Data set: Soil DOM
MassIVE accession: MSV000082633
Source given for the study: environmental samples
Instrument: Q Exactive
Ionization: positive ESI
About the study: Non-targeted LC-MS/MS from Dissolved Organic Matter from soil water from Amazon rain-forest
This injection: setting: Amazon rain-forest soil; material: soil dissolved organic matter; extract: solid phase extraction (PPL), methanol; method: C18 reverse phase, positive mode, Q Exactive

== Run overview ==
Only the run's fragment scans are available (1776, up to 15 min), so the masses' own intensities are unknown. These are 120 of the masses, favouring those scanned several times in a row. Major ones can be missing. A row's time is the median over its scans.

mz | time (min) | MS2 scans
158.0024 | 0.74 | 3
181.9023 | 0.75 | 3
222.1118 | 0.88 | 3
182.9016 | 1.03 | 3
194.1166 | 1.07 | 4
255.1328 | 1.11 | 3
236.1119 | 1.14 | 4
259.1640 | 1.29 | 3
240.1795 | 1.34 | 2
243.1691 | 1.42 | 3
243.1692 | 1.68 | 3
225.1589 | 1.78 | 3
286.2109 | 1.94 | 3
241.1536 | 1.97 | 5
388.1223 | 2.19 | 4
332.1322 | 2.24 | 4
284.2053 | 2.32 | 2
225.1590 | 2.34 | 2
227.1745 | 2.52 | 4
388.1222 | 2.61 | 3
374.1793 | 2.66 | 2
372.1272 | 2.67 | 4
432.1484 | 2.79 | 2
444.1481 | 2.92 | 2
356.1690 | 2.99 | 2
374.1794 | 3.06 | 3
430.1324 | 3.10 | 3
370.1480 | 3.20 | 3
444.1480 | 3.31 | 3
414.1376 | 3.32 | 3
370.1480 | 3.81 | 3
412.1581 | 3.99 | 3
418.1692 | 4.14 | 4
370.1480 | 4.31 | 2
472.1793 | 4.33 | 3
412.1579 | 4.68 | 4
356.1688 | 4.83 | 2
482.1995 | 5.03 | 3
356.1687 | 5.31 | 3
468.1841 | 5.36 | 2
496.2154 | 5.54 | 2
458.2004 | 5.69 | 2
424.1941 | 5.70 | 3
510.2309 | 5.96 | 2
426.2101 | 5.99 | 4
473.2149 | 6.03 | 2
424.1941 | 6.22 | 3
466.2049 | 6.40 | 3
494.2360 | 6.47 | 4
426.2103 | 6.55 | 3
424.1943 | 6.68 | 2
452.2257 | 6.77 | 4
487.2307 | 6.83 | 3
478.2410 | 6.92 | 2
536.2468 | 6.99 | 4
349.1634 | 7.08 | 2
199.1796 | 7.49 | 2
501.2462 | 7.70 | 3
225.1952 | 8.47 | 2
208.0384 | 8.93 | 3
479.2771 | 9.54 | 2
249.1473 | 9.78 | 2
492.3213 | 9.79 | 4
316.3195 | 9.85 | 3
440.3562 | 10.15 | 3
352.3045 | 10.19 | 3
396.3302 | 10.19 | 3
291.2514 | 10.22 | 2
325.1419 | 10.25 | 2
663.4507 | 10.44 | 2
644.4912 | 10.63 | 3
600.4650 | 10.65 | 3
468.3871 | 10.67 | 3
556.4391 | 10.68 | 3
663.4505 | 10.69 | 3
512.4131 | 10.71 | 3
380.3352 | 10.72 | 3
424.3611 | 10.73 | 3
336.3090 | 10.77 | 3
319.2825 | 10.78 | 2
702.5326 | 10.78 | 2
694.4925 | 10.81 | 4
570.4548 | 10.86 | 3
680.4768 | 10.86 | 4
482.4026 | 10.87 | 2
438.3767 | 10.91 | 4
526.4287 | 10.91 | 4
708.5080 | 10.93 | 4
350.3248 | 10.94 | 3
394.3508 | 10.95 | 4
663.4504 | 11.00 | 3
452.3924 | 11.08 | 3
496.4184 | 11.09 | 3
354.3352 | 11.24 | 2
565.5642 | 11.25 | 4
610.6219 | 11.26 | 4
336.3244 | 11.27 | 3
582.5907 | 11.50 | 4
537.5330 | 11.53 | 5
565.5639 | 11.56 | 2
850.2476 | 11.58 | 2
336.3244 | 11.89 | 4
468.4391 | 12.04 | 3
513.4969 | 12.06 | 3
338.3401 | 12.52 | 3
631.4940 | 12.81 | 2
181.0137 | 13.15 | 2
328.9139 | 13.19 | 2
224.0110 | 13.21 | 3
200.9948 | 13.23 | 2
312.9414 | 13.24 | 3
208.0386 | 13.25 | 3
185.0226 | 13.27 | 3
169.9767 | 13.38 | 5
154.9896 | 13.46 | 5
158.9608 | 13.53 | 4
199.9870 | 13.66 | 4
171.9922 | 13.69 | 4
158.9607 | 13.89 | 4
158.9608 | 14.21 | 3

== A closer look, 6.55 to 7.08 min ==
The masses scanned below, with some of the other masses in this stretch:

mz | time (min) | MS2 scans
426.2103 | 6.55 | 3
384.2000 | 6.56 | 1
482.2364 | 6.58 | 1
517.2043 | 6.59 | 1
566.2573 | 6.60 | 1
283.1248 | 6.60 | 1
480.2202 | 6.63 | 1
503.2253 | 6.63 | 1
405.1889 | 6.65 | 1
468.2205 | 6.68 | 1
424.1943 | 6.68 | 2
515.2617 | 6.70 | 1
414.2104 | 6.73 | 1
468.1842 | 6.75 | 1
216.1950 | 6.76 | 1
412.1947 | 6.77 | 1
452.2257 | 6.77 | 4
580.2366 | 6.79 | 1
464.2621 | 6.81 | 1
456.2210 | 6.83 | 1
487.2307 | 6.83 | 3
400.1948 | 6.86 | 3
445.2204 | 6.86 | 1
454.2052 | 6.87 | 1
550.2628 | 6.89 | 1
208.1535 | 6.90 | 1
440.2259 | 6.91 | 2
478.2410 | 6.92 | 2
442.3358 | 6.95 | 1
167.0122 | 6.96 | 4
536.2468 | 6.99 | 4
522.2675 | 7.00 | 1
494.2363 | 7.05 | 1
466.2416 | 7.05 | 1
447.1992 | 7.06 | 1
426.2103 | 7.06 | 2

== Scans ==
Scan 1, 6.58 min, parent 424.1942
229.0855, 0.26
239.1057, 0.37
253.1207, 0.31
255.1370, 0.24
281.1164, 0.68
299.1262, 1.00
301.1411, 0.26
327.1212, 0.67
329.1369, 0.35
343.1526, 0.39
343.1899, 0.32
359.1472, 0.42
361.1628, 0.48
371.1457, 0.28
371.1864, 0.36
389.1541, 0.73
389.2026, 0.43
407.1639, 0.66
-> C21H30NO8+; most likely C21H26O8 as [M+NH4]+. No structure assigned. Confidence 0.77.
Peak assignments: 229.0855 = C14H13O3+; 255.1370 = C17H19O2+; 281.1164 = C18H17O3+; 299.1262 = C18H19O4+; 301.1411 = C18H21O4+; 327.1212 = C19H19O5+; 329.1369 = C19H21O5+; 343.1526 = C20H23O5+; 359.1472 = C20H23O6+; 361.1628 = C20H25O6+; 371.1457 = C21H23O6+

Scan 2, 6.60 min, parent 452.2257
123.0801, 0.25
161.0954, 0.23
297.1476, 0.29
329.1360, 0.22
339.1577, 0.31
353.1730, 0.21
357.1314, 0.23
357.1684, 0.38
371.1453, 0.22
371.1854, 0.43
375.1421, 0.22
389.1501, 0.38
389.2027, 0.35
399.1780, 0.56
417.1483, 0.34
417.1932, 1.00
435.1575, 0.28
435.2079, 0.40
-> The ion is C23H34NO8+. Confidence 0.99.
Peak assignments: 123.0801 = C8H11O+; 161.0954 = C11H13O+; 339.1577 = C21H23O4+; 353.1730 = C22H25O4+; 357.1314 = C20H21O6+; 357.1684 = C21H25O5+; 371.1854 = C22H27O5+; 375.1421 = C20H23O7+; 389.2027 = C18H31NO8+•; 399.1780 = C23H27O6+

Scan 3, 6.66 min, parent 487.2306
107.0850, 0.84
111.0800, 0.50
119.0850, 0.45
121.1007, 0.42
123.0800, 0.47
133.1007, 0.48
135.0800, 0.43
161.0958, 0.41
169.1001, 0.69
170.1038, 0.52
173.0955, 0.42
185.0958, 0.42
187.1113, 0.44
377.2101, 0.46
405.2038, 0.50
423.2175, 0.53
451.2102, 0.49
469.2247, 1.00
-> Tentative composition C27H35O8+. Confidence 0.57.
Peak assignments: 107.0850 = C8H11+; 111.0800 = C7H11O+; 119.0850 = C9H11+; 121.1007 = C9H13+; 123.0800 = C8H11O+; 133.1007 = C10H13+; 135.0800 = C9H11O+; 161.0958 = C11H13O+; 169.1001 = C13H13+; 173.0955 = C12H13O+; 185.0958 = C13H13O+; 187.1113 = C13H15O+; 377.2101 = C25H29O3+; 405.2038 = C26H29O4+; 451.2102 = C27H31O6+

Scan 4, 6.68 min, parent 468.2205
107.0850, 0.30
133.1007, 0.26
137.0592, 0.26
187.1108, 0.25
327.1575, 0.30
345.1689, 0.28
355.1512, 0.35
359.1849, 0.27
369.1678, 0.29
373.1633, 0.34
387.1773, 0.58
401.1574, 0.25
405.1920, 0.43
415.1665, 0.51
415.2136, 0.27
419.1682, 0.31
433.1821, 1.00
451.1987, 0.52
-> C23H34NO9+; most likely C23H30O9 as [M+NH4]+. No structure assigned. Confidence 0.94.
Peak assignments: 107.0850 = C8H11+; 133.1007 = C10H13+; 137.0592 = C8H9O2+; 187.1108 = C13H15O+; 327.1575 = C20H23O4+; 345.1689 = C20H25O5+; 355.1512 = C21H23O5+; 359.1849 = C21H27O5+; 369.1678 = C22H25O5+; 373.1633 = C21H25O6+; 387.1773 = C22H27O6+; 401.1574 = C22H25O7+; 419.1682 = C22H27O8+; 433.1821 = C23H29O8+

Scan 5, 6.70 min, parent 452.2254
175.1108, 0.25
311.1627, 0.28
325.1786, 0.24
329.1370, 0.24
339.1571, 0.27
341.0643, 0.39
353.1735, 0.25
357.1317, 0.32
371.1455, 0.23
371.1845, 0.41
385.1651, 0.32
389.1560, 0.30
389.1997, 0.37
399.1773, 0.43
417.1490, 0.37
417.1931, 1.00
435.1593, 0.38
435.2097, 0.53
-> C23H34NO8+; most likely C23H30O8 as [M+NH4]+. No structure assigned. Confidence 0.93.
Peak assignments: 175.1108 = C12H15O+; 311.1627 = C20H23O3+; 325.1786 = C21H25O3+; 339.1571 = C21H23O4+; 353.1735 = C22H25O4+; 357.1317 = C20H21O6+; 371.1845 = C22H27O5+; 399.1773 = C23H27O6+

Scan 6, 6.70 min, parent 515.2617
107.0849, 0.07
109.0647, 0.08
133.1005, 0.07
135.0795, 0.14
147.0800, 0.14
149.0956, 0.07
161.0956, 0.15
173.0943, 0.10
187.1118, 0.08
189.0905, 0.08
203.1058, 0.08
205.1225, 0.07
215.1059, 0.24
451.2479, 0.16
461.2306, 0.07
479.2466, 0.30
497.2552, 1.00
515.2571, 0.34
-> Tentative composition C29H39O8+.

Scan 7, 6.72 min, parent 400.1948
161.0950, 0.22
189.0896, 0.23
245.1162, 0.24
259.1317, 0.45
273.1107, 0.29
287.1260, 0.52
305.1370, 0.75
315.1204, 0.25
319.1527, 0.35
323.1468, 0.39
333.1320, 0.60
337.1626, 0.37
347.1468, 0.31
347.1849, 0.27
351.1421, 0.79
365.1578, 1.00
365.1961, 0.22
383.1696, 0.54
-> C19H30NO8+; most likely C19H26O8 as [M+NH4]+. No structure assigned. Confidence 0.96.
Peak assignments: 161.0950 = C11H13O+; 189.0896 = C12H13O2+; 259.1317 = C16H19O3+; 273.1107 = C16H17O4+; 287.1260 = C17H19O4+; 305.1370 = C17H21O5+; 315.1204 = C18H19O5+; 319.1527 = C18H23O5+; 323.1468 = C17H23O6+; 333.1320 = C18H21O6+; 337.1626 = C18H25O6+; 347.1468 = C19H23O6+; 351.1421 = C18H23O7+; 365.1578 = C19H25O7+; 383.1696 = C19H27O8+

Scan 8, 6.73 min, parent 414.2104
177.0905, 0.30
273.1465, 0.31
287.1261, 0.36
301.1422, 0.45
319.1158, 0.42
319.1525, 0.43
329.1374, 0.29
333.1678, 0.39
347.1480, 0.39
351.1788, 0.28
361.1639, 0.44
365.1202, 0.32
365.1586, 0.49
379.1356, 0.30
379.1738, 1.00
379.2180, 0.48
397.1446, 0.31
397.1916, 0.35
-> C20H32NO8+; most likely C20H28O8 as [M+NH4]+. No structure assigned. Confidence 0.90.
Peak assignments: 177.0905 = C11H13O2+; 273.1465 = C17H21O3+; 287.1261 = C17H19O4+; 301.1422 = C18H21O4+; 319.1158 = C17H19O6+; 319.1525 = C18H23O5+; 329.1374 = C19H21O5+; 333.1678 = C19H25O5+; 347.1480 = C19H23O6+; 351.1788 = C19H27O6+; 361.1639 = C20H25O6+; 365.1586 = C19H25O7+; 379.1738 = C20H27O7+

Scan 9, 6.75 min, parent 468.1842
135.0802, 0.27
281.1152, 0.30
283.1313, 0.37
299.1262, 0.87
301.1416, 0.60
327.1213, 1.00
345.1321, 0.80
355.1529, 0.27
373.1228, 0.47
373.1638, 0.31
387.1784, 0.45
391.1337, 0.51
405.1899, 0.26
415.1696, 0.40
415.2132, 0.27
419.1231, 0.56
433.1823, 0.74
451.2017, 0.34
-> The ion is C22H30NO10+. Confidence 0.94.
Peak assignments: 135.0802 = C9H11O+; 283.1313 = C18H19O3+; 299.1262 = C18H19O4+; 301.1416 = C18H21O4+; 327.1213 = C19H19O5+; 345.1321 = C19H21O6+; 355.1529 = C21H23O5+; 373.1638 = C21H25O6+

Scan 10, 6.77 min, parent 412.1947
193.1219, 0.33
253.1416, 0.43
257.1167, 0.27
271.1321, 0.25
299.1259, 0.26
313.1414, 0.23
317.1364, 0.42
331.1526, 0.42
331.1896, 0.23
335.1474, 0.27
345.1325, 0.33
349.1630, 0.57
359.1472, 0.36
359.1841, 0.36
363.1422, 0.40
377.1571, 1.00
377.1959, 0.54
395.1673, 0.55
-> C20H30NO8+; most likely C20H26O8 as [M+NH4]+. No structure assigned. Confidence 0.96.
Peak assignments: 193.1219 = C12H17O2+; 253.1416 = C14H21O4+; 271.1321 = C17H19O3+; 299.1259 = C18H19O4+; 313.1414 = C19H21O4+; 317.1364 = C18H21O5+; 331.1526 = C19H23O5+; 335.1474 = C18H23O6+; 345.1325 = C19H21O6+; 349.1630 = C19H25O6+; 359.1472 = C20H23O6+; 363.1422 = C19H23O7+; 377.1571 = C20H25O7+; 395.1673 = C20H27O8+

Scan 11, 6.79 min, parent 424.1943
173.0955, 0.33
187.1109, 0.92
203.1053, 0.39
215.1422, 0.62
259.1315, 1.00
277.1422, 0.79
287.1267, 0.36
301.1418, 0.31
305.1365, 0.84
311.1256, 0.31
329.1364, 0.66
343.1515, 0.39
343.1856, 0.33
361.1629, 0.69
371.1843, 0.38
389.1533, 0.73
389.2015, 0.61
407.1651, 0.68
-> The ion is C21H30NO8+. Confidence 0.90.
Peak assignments: 173.0955 = C12H13O+; 187.1109 = C13H15O+; 203.1053 = C13H15O2+; 215.1422 = C15H19O+; 259.1315 = C16H19O3+; 277.1422 = C16H21O4+; 287.1267 = C17H19O4+; 301.1418 = C18H21O4+; 305.1365 = C17H21O5+; 311.1256 = C19H19O4+; 329.1364 = C19H21O5+; 343.1515 = C20H23O5+; 361.1629 = C20H25O6+

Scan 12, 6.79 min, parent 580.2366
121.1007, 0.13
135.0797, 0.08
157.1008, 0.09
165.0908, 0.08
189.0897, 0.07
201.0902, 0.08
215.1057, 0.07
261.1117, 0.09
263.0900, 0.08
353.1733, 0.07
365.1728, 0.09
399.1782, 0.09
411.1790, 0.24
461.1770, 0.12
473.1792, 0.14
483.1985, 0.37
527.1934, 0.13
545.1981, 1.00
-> Tentative composition C28H38NO12+. Confidence 0.86.
Peak assignments: 121.1007 = C9H13+; 135.0797 = C9H11O+; 157.1008 = C12H13+; 165.0908 = C10H13O2+; 189.0897 = C12H13O2+; 201.0902 = C13H13O2+; 215.1057 = C14H15O2+; 261.1117 = C15H17O4+; 263.0900 = C14H15O5+; 353.1733 = C22H25O4+; 365.1728 = C23H25O4+; 399.1782 = C23H27O6+; 411.1790 = C24H27O6+; 461.1770 = C24H29O9+; 473.1792 = C25H29O9+; 483.1985 = C27H31O8+; 545.1981 = C28H33O11+

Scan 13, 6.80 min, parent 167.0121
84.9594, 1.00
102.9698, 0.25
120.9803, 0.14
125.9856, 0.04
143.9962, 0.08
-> Reads as inorganic or metal-containing ion. Confidence 0.80.

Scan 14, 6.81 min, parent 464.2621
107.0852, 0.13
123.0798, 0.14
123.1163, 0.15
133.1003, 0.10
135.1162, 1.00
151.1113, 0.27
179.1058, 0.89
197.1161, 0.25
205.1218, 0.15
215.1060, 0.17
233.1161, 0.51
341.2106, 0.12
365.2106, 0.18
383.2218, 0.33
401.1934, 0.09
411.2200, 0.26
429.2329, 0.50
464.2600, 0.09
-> Tentative composition C25H38NO7+. Confidence 0.78.
Peak assignments: 107.0852 = C8H11+; 123.0798 = C8H11O+; 123.1163 = C9H15+; 133.1003 = C10H13+; 135.1162 = C10H15+; 151.1113 = C10H15O+; 179.1058 = C11H15O2+; 197.1161 = C11H17O3+; 205.1218 = C13H17O2+; 215.1060 = C14H15O2+; 233.1161 = C14H17O3+; 341.2106 = C22H29O3+; 365.2106 = C24H29O3+; 383.2218 = C24H31O4+; 401.1934 = C23H29O6+; 464.2600 = C25H38NO7+ (precursor)

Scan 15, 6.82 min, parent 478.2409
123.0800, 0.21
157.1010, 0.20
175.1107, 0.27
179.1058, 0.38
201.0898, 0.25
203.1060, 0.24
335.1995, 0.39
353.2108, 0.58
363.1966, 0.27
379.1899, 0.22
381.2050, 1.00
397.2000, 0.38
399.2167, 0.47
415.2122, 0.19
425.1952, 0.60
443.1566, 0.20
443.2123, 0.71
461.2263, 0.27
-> Tentative composition C25H36NO8+. Confidence 0.82.
Peak assignments: 123.0800 = C8H11O+; 157.1010 = C12H13+; 175.1107 = C12H15O+; 179.1058 = C11H15O2+; 201.0898 = C13H13O2+; 203.1060 = C13H15O2+; 335.1995 = C23H27O2+; 353.2108 = C23H29O3+; 379.1899 = C24H27O4+; 381.2050 = C24H29O4+; 397.2000 = C24H29O5+; 399.2167 = C24H31O5+; 425.1952 = C25H29O6+

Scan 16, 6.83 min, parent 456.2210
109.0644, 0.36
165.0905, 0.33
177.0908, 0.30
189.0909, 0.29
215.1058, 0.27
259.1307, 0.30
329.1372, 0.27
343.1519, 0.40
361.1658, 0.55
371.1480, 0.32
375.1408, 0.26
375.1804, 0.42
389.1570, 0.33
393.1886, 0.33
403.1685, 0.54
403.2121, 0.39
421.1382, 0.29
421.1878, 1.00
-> C22H34NO9+; most likely C22H30O9 as [M+NH4]+. No structure assigned. Confidence 0.91.
Peak assignments: 109.0644 = C7H9O+; 165.0905 = C10H13O2+; 177.0908 = C11H13O2+; 189.0909 = C12H13O2+; 215.1058 = C14H15O2+; 259.1307 = C16H19O3+; 329.1372 = C19H21O5+; 343.1519 = C20H23O5+; 371.1480 = C21H23O6+; 375.1408 = C20H23O7+; 389.1570 = C21H25O7+; 393.1886 = C21H29O7+

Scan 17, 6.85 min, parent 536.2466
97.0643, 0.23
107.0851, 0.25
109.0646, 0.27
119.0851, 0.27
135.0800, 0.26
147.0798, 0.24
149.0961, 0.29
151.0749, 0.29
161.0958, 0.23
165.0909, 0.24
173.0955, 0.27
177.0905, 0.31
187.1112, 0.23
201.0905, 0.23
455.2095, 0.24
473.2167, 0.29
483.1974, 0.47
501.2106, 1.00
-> Tentative composition C27H38NO10+. Confidence 0.87.
Peak assignments: 97.0643 = C6H9O+; 107.0851 = C8H11+; 109.0646 = C7H9O+; 119.0851 = C9H11+; 135.0800 = C9H11O+; 147.0798 = C10H11O+; 149.0961 = C10H13O+; 151.0749 = C9H11O2+; 161.0958 = C11H13O+; 165.0909 = C10H13O2+; 173.0955 = C12H13O+; 177.0905 = C11H13O2+; 187.1112 = C13H15O+; 201.0905 = C13H13O2+; 473.2167 = C26H33O8+; 483.1974 = C27H31O8+; 501.2106 = C27H33O9+
Candidates for C27H34O10 [M+NH4]+, with the chance of each: COC(=O)C(O)C1C2(C)CC3(O)C4C(OC56CC(=O)OC(c7ccoc7)C5(C)CCC(C13C)C46O)C2O 38%; COC(=O)C(O)C1C2(C)CC3(O)OC4(CC(=O)C2O)C2CC(=O)OC(c5ccoc5)C2(C)CCC4C13C 3%; other 59%

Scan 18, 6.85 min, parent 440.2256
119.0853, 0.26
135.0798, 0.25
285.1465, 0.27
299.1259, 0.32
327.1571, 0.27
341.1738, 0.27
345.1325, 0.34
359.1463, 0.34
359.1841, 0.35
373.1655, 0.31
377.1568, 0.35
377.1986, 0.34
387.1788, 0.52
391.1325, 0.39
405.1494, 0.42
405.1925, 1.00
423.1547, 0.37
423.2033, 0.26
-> C22H34NO8+; most likely C22H30O8 as [M+NH4]+. No structure assigned. A better scan would help confirm this. Confidence 0.91.
Peak assignments: 119.0853 = C9H11+; 135.0798 = C9H11O+; 327.1571 = C20H23O4+; 341.1738 = C21H25O4+; 345.1325 = C19H21O6+; 359.1463 = C20H23O6+; 359.1841 = C21H27O5+; 377.1568 = C20H25O7+; 387.1788 = C22H27O6+

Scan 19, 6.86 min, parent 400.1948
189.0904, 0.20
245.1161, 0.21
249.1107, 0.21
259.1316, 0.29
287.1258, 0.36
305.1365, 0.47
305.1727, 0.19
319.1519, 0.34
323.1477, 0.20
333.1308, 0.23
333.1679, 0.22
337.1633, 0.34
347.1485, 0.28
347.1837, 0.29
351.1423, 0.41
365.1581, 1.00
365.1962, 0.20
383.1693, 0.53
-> C19H30NO8+; most likely C19H26O8 as [M+NH4]+. No structure assigned. Confidence 0.95.
Peak assignments: 189.0904 = C12H13O2+; 249.1107 = C14H17O4+; 259.1316 = C16H19O3+; 287.1258 = C17H19O4+; 305.1365 = C17H21O5+; 305.1727 = C18H25O4+; 319.1519 = C18H23O5+; 323.1477 = C17H23O6+; 333.1308 = C18H21O6+; 337.1633 = C18H25O6+; 347.1485 = C19H23O6+; 351.1423 = C18H23O7+; 365.1581 = C19H25O7+; 383.1693 = C19H27O8+

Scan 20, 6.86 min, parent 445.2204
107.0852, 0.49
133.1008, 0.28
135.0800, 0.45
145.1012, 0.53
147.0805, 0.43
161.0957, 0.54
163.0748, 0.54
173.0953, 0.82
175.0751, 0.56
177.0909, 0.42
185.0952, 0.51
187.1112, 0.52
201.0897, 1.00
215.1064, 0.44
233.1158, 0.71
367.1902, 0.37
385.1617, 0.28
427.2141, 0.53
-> Tentative composition C25H33O7+. Confidence 0.89.
Peak assignments: 107.0852 = C8H11+; 133.1008 = C10H13+; 135.0800 = C9H11O+; 145.1012 = C11H13+; 147.0805 = C10H11O+; 161.0957 = C11H13O+; 163.0748 = C10H11O2+; 173.0953 = C12H13O+; 175.0751 = C11H11O2+; 177.0909 = C11H13O2+; 185.0952 = C13H13O+; 187.1112 = C13H15O+; 201.0897 = C13H13O2+; 215.1064 = C14H15O2+; 233.1158 = C14H17O3+; 367.1902 = C23H27O4+; 385.1617 = C22H25O6+

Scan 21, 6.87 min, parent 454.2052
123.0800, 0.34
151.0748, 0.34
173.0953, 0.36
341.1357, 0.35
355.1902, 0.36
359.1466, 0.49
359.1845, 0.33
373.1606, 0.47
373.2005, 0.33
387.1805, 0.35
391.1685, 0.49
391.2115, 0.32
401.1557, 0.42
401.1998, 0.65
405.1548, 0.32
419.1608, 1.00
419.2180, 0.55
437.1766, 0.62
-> C22H32NO9+; most likely C22H28O9 as [M+NH4]+. No structure assigned. Confidence 0.75.
Peak assignments: 123.0800 = C8H11O+; 151.0748 = C9H11O2+; 173.0953 = C12H13O+; 341.1357 = C20H21O5+; 359.1466 = C20H23O6+; 359.1845 = C21H27O5+
Candidates for C22H28O9 [M+NH4]+, with the chance of each: holocanthone, CC(=O)OC1C(=O)OC2CC3C(C)=CC(=O)C(O)C3(C)C3C4(O)OCC23C1C(C)C4O 20%; other 80%

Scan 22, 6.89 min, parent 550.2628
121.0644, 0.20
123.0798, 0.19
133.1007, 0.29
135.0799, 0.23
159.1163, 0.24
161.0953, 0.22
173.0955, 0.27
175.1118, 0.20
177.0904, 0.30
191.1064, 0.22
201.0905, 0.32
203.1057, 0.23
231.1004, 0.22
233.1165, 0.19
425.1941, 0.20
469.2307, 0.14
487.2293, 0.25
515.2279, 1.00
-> Tentative composition C28H40NO10+. Confidence 0.71.
Peak assignments: 121.0644 = C8H9O+; 123.0798 = C8H11O+; 133.1007 = C10H13+; 135.0799 = C9H11O+; 159.1163 = C12H15+; 161.0953 = C11H13O+; 173.0955 = C12H13O+; 175.1118 = C12H15O+; 177.0904 = C11H13O2+; 191.1064 = C12H15O2+; 201.0905 = C13H13O2+; 203.1057 = C13H15O2+; 231.1004 = C14H15O3+; 233.1165 = C14H17O3+; 425.1941 = C25H29O6+; 469.2307 = C23H35NO9+•; 487.2293 = C27H35O8+

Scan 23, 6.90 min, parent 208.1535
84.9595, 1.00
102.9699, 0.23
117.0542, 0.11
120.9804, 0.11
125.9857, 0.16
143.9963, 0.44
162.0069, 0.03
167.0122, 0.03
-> C9H22NO4+; most likely C9H18O4 as [M+NH4]+. No structure assigned. Much of the strong signal is not assigned to this ion.

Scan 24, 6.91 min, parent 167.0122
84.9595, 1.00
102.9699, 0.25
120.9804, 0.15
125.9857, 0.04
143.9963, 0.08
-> Reads as inorganic or metal-containing ion. Confidence 0.80.

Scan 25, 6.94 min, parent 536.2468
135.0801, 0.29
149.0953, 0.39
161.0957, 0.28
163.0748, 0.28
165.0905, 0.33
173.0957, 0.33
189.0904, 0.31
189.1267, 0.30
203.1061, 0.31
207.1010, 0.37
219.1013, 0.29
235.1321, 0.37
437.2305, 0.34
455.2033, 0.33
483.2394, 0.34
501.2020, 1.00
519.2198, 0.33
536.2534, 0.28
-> Tentative composition C27H38NO10+. Confidence 0.57.
Peak assignments: 135.0801 = C9H11O+; 149.0953 = C10H13O+; 161.0957 = C11H13O+; 163.0748 = C10H11O2+; 165.0905 = C10H13O2+; 173.0957 = C12H13O+; 189.0904 = C12H13O2+; 189.1267 = C13H17O+; 203.1061 = C13H15O2+; 207.1010 = C12H15O3+; 219.1013 = C13H15O3+; 235.1321 = C14H19O3+; 455.2033 = C26H31O7+; 519.2198 = C27H35O10+
Candidates for C27H34O10 [M+NH4]+, with the chance of each: COC(=O)C(O)C1C2(C)CC3(O)C4C(OC56CC(=O)OC(c7ccoc7)C5(C)CCC(C13C)C46O)C2O 29%; CC(=O)OC1C=C(C2OC(=O)C3OC34C2(C)CCC2C4(C)C(=O)CC3C(C)(C)OC(C)(O)C32C)C(=O)O1 4%; COC(=O)CC1OC(C)(C)C2CC(=O)C3(C)C(CCC4(C)C(C5=CC(=O)OC5O)OC(=O)C5OC543)C12C 3%; other 64%

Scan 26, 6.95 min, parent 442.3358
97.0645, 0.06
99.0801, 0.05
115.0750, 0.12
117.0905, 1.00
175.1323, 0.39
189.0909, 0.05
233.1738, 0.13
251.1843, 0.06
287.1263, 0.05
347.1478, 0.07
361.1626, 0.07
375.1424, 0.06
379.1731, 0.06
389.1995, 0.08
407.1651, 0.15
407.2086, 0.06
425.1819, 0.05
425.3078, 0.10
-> Likely PPG (7), CC(O)COC(C)COC(C)COC(C)COC(C)COC(C)COC(C)CO or a close isomer (C21H44O8, [M+NH4]+). Confidence 0.71. Likely class: Organooxygen compounds. A better scan would help confirm this.
Peak assignments: 97.0645 = C6H9O+; 99.0801 = C6H11O+; 115.0750 = C6H11O2+; 117.0905 = C6H13O2+; 175.1323 = C9H19O3+; 189.0909 = C12H13O2+; 233.1738 = C12H25O4+; 251.1843 = C12H27O5+; 425.3078 = C21H45O8+
Candidates for C21H44O8 [M+NH4]+, with the chance of each: PPG (7), CC(O)COC(C)COC(C)COC(C)COC(C)COC(C)COC(C)CO 15%; other 85%

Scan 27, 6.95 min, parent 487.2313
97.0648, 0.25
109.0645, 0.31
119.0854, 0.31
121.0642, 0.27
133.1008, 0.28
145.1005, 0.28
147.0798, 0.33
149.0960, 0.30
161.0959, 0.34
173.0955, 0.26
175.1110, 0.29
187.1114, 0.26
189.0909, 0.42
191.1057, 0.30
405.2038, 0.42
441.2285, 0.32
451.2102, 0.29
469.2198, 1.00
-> Tentative composition C27H35O8+. Confidence 0.81.
Peak assignments: 97.0648 = C6H9O+; 109.0645 = C7H9O+; 119.0854 = C9H11+; 121.0642 = C8H9O+; 133.1008 = C10H13+; 145.1005 = C11H13+; 147.0798 = C10H11O+; 149.0960 = C10H13O+; 161.0959 = C11H13O+; 173.0955 = C12H13O+; 175.1110 = C12H15O+; 187.1114 = C13H15O+; 189.0909 = C12H13O2+; 191.1057 = C12H15O2+; 405.2038 = C26H29O4+; 451.2102 = C27H31O6+; 469.2198 = C27H33O7+

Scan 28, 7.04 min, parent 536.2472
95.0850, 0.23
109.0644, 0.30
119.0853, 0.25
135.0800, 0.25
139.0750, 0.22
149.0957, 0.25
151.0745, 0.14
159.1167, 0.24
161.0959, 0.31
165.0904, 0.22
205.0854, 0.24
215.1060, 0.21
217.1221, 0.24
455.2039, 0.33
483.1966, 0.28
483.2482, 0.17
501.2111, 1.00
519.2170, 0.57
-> C27H38NO10+; most likely C27H34O10 as [M+NH4]+. No structure assigned. Confidence 0.95.
Peak assignments: 95.0850 = C7H11+; 109.0644 = C7H9O+; 119.0853 = C9H11+; 135.0800 = C9H11O+; 139.0750 = C8H11O2+; 149.0957 = C10H13O+; 151.0745 = C9H11O2+; 159.1167 = C12H15+; 161.0959 = C11H13O+; 165.0904 = C10H13O2+; 205.0854 = C12H13O3+; 215.1060 = C14H15O2+; 217.1221 = C14H17O2+; 455.2039 = C26H31O7+; 501.2111 = C27H33O9+

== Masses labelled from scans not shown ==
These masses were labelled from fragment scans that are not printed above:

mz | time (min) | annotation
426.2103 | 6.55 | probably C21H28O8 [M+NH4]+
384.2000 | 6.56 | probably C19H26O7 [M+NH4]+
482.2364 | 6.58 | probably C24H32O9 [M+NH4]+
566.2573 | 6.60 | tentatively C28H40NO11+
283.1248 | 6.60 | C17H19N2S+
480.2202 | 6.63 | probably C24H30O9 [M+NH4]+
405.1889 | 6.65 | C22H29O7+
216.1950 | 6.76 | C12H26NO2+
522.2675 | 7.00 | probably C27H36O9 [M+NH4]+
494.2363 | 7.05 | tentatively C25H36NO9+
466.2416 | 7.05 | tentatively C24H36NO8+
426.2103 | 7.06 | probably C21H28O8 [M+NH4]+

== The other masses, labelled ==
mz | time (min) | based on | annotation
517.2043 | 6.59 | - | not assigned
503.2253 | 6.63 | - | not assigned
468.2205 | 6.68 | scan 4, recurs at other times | probably C23H30O9 [M+NH4]+ (perhaps background, or a peak's tail)
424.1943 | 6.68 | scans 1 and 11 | probably C21H26O8 [M+NH4]+
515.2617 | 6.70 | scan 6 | tentatively C29H39O8+
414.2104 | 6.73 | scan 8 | probably C20H28O8 [M+NH4]+
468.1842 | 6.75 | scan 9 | C22H30NO10+
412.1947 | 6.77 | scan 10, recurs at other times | probably C20H26O8 [M+NH4]+ (perhaps background, or a peak's tail)
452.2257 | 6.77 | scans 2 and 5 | probably C23H30O8 [M+NH4]+
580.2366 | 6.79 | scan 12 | tentatively C28H38NO12+
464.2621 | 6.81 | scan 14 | tentatively C25H38NO7+
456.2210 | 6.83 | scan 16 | probably C22H30O9 [M+NH4]+
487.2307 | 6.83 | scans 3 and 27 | tentatively C27H35O8+
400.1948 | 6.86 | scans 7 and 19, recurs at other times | probably C19H26O8 [M+NH4]+ (perhaps background, or a peak's tail)
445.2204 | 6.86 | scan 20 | tentatively C25H33O7+
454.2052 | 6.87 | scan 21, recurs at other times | probably C22H28O9 [M+NH4]+ (perhaps background, or a peak's tail)
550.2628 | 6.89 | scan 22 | tentatively C28H40NO10+
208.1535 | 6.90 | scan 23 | probably C9H18O4 [M+NH4]+ (the spectrum may be mixed)
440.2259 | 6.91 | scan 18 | probably C22H30O8 [M+NH4]+
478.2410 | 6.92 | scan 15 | tentatively C25H36NO8+
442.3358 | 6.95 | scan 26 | likely PPG (7) or an isomer, C21H44O8 [M+NH4]+, usually a lab contaminant
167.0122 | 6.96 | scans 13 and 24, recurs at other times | probably an inorganic or metal-containing ion (perhaps background, or a peak's tail)
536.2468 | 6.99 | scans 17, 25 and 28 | probably C27H34O10 [M+NH4]+
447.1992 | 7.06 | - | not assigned